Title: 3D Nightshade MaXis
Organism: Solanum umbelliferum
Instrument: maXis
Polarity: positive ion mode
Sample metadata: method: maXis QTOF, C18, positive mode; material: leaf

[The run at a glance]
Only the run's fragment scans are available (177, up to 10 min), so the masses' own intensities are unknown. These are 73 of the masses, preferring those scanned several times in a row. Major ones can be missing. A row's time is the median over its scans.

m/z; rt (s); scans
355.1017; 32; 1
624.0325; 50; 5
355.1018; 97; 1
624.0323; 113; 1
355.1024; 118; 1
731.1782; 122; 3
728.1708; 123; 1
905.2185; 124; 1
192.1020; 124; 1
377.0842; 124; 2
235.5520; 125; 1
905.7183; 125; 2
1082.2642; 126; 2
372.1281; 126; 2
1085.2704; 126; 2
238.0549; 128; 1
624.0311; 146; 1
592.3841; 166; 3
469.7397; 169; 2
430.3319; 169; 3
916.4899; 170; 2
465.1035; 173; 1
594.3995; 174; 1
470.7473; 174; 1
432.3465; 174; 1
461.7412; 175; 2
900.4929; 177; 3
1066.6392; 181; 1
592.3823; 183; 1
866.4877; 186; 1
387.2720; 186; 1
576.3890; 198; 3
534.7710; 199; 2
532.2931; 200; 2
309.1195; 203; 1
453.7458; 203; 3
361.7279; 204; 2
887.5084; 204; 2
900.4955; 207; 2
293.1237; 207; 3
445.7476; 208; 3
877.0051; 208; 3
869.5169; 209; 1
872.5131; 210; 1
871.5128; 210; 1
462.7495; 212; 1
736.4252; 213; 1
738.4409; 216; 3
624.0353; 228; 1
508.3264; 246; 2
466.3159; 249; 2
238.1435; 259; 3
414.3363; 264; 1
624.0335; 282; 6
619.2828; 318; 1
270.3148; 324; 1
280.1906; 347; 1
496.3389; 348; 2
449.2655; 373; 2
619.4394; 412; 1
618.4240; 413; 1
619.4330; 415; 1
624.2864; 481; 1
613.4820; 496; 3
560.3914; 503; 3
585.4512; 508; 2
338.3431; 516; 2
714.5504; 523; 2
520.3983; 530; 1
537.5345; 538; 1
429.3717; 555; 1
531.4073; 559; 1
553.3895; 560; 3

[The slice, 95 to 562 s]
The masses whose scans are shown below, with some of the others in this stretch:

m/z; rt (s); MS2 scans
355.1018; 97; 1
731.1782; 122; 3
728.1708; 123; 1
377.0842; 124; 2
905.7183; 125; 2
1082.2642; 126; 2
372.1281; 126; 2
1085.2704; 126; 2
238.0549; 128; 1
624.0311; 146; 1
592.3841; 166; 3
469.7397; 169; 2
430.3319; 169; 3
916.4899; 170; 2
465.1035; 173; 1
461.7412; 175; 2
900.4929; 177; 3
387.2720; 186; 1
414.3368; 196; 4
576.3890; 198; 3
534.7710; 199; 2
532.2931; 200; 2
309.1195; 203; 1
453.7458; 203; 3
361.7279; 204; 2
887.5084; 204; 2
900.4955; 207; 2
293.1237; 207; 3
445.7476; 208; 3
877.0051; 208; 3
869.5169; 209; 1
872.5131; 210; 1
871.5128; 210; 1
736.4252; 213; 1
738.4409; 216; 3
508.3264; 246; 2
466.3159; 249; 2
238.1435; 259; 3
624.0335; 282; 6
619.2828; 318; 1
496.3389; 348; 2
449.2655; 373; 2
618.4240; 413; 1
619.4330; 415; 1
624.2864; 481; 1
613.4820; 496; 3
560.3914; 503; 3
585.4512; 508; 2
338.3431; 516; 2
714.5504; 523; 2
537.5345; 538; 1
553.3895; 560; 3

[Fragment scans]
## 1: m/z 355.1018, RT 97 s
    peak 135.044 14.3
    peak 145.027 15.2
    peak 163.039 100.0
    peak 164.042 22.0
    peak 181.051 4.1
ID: Assigned ions: 163.039 C9H7O3+, 145.027 C9H5O2+. [M+H]+ of C16H18O9, probably Chlorogenic Acid, O=C(C=Cc1ccc(O)c(O)c1)OC1CC(O)(C(=O)O)CC(O)C1O. Likely class: Cinnamic acids and derivatives.
Candidates for C16H18O9 [M+H]+, with the chance of each: Chlorogenic Acid, O=C(C=Cc1ccc(O)c(O)c1)OC1CC(O)(C(=O)O)CC(O)C1O (0.87); Cryptochlorogenic acid, O=C(C=Cc1ccc(O)c(O)c1)OC1C(O)CC(O)(C(=O)O)CC1O (0.04); something else (0.09)

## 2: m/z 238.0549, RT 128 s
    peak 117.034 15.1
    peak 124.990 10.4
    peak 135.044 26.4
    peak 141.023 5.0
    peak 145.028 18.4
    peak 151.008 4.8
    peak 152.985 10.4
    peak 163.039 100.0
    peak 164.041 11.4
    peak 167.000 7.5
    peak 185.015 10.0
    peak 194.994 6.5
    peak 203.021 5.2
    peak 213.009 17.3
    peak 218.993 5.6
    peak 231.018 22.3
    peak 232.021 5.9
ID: Likely calcium adduct ion: CaC7H18O4S+.

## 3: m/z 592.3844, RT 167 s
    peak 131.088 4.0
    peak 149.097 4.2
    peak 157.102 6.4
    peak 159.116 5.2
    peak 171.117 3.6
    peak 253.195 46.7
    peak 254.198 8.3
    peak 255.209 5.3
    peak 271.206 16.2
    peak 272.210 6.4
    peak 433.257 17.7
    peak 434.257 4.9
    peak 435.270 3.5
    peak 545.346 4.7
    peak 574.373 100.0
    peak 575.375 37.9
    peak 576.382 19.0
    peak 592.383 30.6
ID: Losses from the precursor: H2O to 574.373. Ion C33H54NO8+, likely [M+H]+ of C33H53NO8; structure open. Likely class: Steroids and steroid derivatives.

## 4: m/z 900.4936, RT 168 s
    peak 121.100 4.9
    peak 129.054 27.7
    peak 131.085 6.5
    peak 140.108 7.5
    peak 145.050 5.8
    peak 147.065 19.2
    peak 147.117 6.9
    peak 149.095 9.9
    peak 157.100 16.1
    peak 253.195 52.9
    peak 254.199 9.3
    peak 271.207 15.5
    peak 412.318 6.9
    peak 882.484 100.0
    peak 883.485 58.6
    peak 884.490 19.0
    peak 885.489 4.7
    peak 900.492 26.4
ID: Losses from the precursor: H2O to 882.484. Tentatively CC1CNC2(OC3CC4C5CC=C6CC(OC7OC(CO)C(O)C(OC8OC(CO)C(O)C(O)C8O)C7OC7OC(C)C(O)C(O)C7O)CCC6(C)C5CCC4(C)C3C2C)C(O)C1 or a related isomer (C45H73NO17, [M+H]+). Likely class: Steroids and steroid derivatives.

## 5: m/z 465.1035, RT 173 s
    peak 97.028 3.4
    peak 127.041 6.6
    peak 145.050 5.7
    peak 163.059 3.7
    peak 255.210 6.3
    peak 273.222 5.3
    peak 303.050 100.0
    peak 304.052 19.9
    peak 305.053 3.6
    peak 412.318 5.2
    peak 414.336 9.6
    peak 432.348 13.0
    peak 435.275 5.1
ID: Losses from the precursor: C6H10O5 to 303.050. Ion formula C21H21O12+; adduct and structure open. Likely class: Flavonoids. This scan alone may not settle the call.
Candidates, with the chance of each: Delphinidin 3-galactoside, [O-]c1c(O)cc(-c2[o+]c3cc(O)cc(O)c3cc2OC2OC(CO)C(O)C(O)C2O)cc1O as [M+H]+ (0.18); Delphinidin 3-galactoside, OCC1OC(Oc2cc3c(O)cc(O)cc3[o+]c2-c2cc(O)c(O)c(O)c2)C(O)C(O)C1O as [M]+ (0.09); Isoquercitroside, O=c1c(OC2OC(C(O)CO)C(O)C2O)c(-c2ccc(O)c(O)c2)oc2cc(O)cc(O)c12 as [M+H]+ (0.04); something else (0.69)

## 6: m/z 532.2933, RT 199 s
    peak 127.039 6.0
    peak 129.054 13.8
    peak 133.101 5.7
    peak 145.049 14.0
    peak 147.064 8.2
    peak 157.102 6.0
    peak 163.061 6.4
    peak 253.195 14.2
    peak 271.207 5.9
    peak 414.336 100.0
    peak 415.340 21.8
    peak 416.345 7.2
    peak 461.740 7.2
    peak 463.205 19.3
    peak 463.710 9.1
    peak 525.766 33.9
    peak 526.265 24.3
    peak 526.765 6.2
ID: By mass alone: 157.102 C12H13+.

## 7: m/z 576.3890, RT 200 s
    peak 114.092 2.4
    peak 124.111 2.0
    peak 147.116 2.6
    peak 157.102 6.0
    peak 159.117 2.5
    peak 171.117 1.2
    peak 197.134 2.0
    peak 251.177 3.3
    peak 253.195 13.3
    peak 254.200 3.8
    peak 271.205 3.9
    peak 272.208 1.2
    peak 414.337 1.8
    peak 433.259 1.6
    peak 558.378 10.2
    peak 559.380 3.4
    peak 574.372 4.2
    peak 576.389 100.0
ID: Losses from the precursor: H2O to 558.378, C6H10O5 to 414.337. Assigned ions: 558.378 C33H52NO6+, 253.195 C19H25+, 157.102 C12H13+. Best ion formula, uncertain: C33H54NO7+.
Candidates for C33H53NO7 [M+H]+, with the chance of each: 3beta-{O-glucopyranosyloxy}-22alphaN-spirosol-5-ene, CC1CCC2(NC1)OC1CC3C4CC=C5CC(OC6OC(CO)C(O)C(O)C6O)CCC5(C)C4CCC3(C)C1C2C (0.50); something else (0.50)

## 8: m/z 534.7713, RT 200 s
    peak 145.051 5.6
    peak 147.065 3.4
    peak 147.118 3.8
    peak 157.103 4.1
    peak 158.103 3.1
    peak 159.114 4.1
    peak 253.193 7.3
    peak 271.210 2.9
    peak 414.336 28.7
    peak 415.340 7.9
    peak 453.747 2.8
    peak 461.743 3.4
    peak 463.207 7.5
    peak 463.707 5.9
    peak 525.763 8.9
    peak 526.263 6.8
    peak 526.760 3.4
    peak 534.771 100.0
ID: No annotation.

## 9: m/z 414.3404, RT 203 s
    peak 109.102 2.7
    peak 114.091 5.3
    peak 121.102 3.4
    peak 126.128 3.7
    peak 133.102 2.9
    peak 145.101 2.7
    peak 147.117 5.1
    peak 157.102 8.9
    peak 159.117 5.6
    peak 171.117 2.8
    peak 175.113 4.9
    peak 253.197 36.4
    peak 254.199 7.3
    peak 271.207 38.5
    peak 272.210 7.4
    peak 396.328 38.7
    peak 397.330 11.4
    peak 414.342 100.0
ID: Losses from the precursor: H2O to 396.328. By mass alone: 159.117 C12H15+, 157.102 C12H13+, 147.117 C11H15+, 126.128 C8H16N+, 121.102 C9H13+. Ranked ion formulas (unconfirmed): C24H48NO2S+, score 0.20.

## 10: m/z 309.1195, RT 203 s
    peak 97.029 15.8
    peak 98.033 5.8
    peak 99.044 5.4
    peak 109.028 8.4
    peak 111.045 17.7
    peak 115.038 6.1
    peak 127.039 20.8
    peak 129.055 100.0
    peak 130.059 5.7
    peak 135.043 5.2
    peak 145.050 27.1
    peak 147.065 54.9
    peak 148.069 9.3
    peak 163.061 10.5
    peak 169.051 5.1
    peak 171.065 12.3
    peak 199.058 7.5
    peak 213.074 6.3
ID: Losses from the precursor: C6H10O4 to 163.061, C6H10O5 to 147.065, C6H12O6 to 129.055. Fragment formulas: 147.065 C6H11O4+, 145.050 C6H9O4+, 129.055 C6H9O3+, 127.039 C6H7O3+, 111.045 C6H7O2+, 97.029 C5H5O2+. Best ion formula, uncertain: C12H21O9+.
Candidates for C12H22O10 [M+H-H2O]+, with the chance of each: Neohesperidose, CC1OC(OC2C(O)OC(CO)C(O)C2O)C(O)C(O)C1O (0.20); something else (0.80)

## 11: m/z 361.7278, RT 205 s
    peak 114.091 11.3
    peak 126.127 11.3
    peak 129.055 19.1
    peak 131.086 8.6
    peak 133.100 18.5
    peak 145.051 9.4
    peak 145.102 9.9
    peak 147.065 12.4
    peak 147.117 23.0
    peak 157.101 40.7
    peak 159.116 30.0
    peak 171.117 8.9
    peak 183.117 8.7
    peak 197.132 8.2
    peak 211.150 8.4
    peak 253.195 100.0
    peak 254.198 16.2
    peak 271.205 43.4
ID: By mass alone: 159.116 C12H15+, 157.101 C12H13+, 147.117 C11H15+, 145.102 C11H13+, 126.127 C8H16N+.

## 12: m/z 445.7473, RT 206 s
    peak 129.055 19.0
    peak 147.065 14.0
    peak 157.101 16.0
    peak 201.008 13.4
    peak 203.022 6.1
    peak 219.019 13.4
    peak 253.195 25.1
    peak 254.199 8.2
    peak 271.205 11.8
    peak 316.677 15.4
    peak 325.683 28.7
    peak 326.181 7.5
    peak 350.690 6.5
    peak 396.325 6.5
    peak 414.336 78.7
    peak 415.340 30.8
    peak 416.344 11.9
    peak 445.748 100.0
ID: No confident match or formula.

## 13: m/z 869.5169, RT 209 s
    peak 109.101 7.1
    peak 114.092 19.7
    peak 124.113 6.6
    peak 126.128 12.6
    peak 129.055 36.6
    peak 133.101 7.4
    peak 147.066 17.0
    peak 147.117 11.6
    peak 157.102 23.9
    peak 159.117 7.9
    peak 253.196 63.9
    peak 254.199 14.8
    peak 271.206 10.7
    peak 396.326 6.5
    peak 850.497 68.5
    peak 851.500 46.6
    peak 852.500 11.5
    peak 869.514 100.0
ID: By mass alone: 159.117 C12H15+, 157.102 C12H13+, 147.117 C11H15+, 133.101 C10H13+, 126.128 C8H16N+.

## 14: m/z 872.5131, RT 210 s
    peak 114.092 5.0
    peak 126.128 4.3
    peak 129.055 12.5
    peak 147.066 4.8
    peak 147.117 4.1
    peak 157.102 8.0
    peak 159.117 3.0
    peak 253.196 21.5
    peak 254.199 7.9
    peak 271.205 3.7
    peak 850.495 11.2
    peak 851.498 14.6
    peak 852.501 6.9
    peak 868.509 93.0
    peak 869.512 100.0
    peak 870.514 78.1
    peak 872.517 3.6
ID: By mass alone: 157.102 C12H13+, 114.092 C6H12NO+.

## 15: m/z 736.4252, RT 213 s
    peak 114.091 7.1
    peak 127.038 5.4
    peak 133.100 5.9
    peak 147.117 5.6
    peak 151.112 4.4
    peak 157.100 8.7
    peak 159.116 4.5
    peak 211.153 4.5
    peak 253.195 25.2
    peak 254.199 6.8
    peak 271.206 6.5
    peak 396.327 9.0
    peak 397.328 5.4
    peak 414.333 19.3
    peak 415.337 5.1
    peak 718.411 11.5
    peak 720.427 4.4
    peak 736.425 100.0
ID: Losses from the precursor: H2O to 718.411. Ion C39H62NO12+, likely [M+H]+ of C39H61NO12; structure open. Likely class: Steroids and steroid derivatives.

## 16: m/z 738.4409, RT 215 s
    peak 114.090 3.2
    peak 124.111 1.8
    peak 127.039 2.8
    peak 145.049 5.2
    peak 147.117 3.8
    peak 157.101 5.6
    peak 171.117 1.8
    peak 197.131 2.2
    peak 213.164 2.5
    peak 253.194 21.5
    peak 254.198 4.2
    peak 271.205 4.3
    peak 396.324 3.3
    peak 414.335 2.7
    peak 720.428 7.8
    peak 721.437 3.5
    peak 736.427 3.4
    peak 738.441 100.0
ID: Losses from the precursor: H2O to 720.428, C12H20O10 to 414.335. Peaks explained: 720.428 C39H62NO11+, 271.205 C19H27O+, 253.194 C19H25+, 157.101 C12H13+, 147.117 C11H15+, 145.049 C6H9O4+. Tentatively CC1CCC2(NC1)OC1CC3C4CC=C5CC(OC6OC(CO)C(O)C(OC7OC(CO)C(O)C(O)C7O)C6O)CCC5(C)C4CCC3(C)C1C2C or a related isomer (C39H63NO12, [M+H]+). Likely class: Steroids and steroid derivatives.
Candidates for C39H63NO12 [M+H]+, with the chance of each: CC1CCC2(NC1)OC1CC3C4CC=C5CC(OC6OC(CO)C(O)C(OC7OC(CO)C(O)C(O)C7O)C6O)CCC5(C)C4CCC3(C)C1C2C (0.21); CC1CCC2(NC1)OC1CC3C4CC=C5CC(OC6OC(CO)C(OC7OC(CO)C(O)C(O)C7O)C(O)C6O)CCC5(C)C4CCC3(C)C1C2C (in silico) (0.07); something else (0.72)

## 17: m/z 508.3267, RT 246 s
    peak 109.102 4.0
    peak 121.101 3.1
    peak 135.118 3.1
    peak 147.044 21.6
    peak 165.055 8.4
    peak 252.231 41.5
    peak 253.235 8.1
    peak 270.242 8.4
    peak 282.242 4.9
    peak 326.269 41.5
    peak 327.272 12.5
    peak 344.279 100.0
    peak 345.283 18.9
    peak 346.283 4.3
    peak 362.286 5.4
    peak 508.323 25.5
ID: Best ion formula, uncertain: C28H46NO7+.

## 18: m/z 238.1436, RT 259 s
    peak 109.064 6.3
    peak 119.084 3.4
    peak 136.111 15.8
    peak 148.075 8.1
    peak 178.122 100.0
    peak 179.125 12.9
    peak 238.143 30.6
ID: Losses from the precursor: C2H4O2 to 178.122. Ion C13H20NO3+, likely [M+H]+ of C13H19NO3; structure open.

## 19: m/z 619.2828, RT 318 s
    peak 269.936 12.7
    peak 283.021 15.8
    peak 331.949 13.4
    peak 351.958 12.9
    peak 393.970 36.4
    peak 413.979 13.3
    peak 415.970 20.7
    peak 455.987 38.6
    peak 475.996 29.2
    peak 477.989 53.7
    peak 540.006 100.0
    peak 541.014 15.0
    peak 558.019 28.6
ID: Ion formula C27H49NaO12P+; adduct and structure open. This scan alone may not settle the call. Some main peaks are unassigned, so the spectrum may be mixed.

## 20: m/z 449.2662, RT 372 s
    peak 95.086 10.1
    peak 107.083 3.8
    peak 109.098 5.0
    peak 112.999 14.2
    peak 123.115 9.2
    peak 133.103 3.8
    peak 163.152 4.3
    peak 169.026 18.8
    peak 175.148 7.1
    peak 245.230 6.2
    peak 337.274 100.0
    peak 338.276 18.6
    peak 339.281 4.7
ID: Peaks explained: 337.274 C21H37O3+, 169.026 C4H10O5P+. Tentatively CCCCCC=CCC=CCCCCCCCC(=O)OCC(O)COP(=O)(O)OC or a related isomer (C22H41O7P, [M+H]+). Likely class: Glycerophospholipids.

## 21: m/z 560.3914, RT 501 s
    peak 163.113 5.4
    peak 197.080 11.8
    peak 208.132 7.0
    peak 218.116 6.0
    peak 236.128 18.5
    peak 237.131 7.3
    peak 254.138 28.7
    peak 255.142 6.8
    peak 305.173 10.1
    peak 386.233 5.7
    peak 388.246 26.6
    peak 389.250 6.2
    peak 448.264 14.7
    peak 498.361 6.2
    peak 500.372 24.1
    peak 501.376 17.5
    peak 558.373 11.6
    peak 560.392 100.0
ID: Losses from the precursor: C2H4O2 to 500.372. Assigned product ions: 448.264 C23H39NNaO6+, 388.246 C21H35NNaO4+, 236.128 C13H18NO3+. Ion C31H55NNaO6+, likely [M+Na]+ of C31H55NO6; structure open.

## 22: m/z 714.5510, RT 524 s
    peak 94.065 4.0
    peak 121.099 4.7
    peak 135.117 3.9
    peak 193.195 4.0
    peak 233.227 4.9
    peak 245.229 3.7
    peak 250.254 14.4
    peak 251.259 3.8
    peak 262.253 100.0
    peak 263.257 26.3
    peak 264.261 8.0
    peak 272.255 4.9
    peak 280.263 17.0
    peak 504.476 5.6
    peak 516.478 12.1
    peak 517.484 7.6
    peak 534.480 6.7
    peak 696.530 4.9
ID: A weak lead: HexCer 34:2;O3, C40H75NO9, [M+H]+.

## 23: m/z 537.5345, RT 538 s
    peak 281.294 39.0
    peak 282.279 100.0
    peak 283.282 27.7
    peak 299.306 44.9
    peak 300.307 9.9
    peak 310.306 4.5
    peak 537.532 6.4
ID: Tentatively N-[2-(hexadecanoylamino)ethyl]hexadecanamide, CCCCCCCCCCCCCCCC(=O)NCCNC(=O)CCCCCCCCCCCCCCC or a related isomer (C34H68N2O2, [M+H]+). Likely class: Fatty Acyls.

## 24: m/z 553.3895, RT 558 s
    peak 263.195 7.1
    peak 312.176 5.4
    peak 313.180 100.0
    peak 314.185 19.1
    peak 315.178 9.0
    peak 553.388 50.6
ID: Ion C30H58NaO5S+, likely [M+Na]+ of C30H58O5S; structure open.
Candidates for C30H58O5S [M+Na]+, with the chance of each: Didodecyl 3,3'-sulphinylbispropionate, CCCCCCCCCCCCOC(=O)CC[S+]([O-])CCC(=O)OCCCCCCCCCCCC (0.37); something else (0.63)

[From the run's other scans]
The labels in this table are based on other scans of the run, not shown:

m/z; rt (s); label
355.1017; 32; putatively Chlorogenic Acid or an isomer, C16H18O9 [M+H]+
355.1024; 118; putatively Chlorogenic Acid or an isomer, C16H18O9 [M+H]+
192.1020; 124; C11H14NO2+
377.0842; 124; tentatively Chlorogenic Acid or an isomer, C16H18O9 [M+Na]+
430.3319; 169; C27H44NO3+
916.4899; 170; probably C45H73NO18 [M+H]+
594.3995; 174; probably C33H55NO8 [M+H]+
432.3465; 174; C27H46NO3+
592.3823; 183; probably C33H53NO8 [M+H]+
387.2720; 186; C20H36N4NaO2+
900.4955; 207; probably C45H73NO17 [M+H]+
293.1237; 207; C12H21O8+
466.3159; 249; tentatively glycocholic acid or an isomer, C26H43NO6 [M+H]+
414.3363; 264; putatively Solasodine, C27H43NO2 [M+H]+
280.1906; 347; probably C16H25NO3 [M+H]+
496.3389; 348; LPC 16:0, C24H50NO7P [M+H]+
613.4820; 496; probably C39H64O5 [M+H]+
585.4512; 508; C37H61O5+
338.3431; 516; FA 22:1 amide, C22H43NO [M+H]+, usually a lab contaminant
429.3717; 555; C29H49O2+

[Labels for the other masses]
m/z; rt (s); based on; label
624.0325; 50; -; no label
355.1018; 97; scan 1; likely Chlorogenic Acid, C16H18O9 [M+H]+
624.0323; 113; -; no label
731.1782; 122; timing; probably [2M+Na]+ of the molecule that gives 355.1024 (putatively Chlorogenic Acid or an isomer)
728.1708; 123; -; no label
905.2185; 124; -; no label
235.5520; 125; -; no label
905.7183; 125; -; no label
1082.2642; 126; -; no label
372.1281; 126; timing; probably [M+NH4]+ of the molecule that gives 377.0842 (tentatively Chlorogenic Acid or an isomer)
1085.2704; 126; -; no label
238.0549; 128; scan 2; probably a calcium adduct ion
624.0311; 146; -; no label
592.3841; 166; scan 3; probably C33H53NO8 [M+H]+
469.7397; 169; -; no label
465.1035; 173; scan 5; probably C21H21O12+
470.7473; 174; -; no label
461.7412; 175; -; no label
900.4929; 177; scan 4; tentatively CC1CNC2(OC3CC4C5CC=C6CC(OC7OC(CO)C(O)C(OC8OC(CO)C(O)C(O)C8O)C7OC7OC(C)C(O)C(O)C7O)CCC6(C)C5CCC4(C)C3C2C)C(O)C1 or an isomer, C45H73NO17 [M+H]+
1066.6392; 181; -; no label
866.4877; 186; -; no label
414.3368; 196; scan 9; no label
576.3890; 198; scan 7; tentatively C33H54NO7+
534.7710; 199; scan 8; no label
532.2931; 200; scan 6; no label
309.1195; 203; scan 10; tentatively C12H21O9+
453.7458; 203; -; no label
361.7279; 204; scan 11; no label
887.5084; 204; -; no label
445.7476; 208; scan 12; no label
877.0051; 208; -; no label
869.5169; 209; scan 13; no label
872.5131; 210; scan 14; no label
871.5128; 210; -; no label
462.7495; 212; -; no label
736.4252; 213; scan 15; probably C39H61NO12 [M+H]+
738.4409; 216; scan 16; tentatively CC1CCC2(NC1)OC1CC3C4CC=C5CC(OC6OC(CO)C(O)C(OC7OC(CO)C(O)C(O)C7O)C6O)CCC5(C)C4CCC3(C)C1C2C or an isomer, C39H63NO12 [M+H]+
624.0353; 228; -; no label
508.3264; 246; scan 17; tentatively C28H46NO7+
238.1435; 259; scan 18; probably C13H19NO3 [M+H]+
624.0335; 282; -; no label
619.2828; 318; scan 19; probably C27H49NaO12P+ (the spectrum may be mixed)
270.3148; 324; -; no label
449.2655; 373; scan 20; tentatively CCCCCC=CCC=CCCCCCCCC(=O)OCC(O)COP(=O)(O)OC or an isomer, C22H41O7P [M+H]+
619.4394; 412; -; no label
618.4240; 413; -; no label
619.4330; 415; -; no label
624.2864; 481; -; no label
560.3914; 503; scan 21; probably C31H55NO6 [M+Na]+
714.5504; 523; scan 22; tentatively HexCer 34:2;O3, C40H75NO9 [M+H]+
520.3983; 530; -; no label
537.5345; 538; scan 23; tentatively N-[2-(hexadecanoylamino)ethyl]hexadecanamide or an isomer, C34H68N2O2 [M+H]+, usually a lab contaminant
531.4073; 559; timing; probably [M+H]+ of the molecule that gives 553.3895 (C30H58O5S)
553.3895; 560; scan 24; probably C30H58O5S [M+Na]+

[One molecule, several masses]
- At 118 s, 2 masses probably come from one molecule, putatively Chlorogenic Acid or an isomer (C16H18O9): 355.1024 [M+H]+ and 731.1782 [2M+Na]+.
- At 124 s, 2 masses probably come from one molecule, tentatively Chlorogenic Acid or an isomer (C16H18O9): 377.0842 [M+Na]+ and 372.1281 [M+NH4]+.
- At 560 s, 2 masses probably come from one molecule, C30H58O5S: 553.3895 [M+Na]+ and 531.4073 [M+H]+.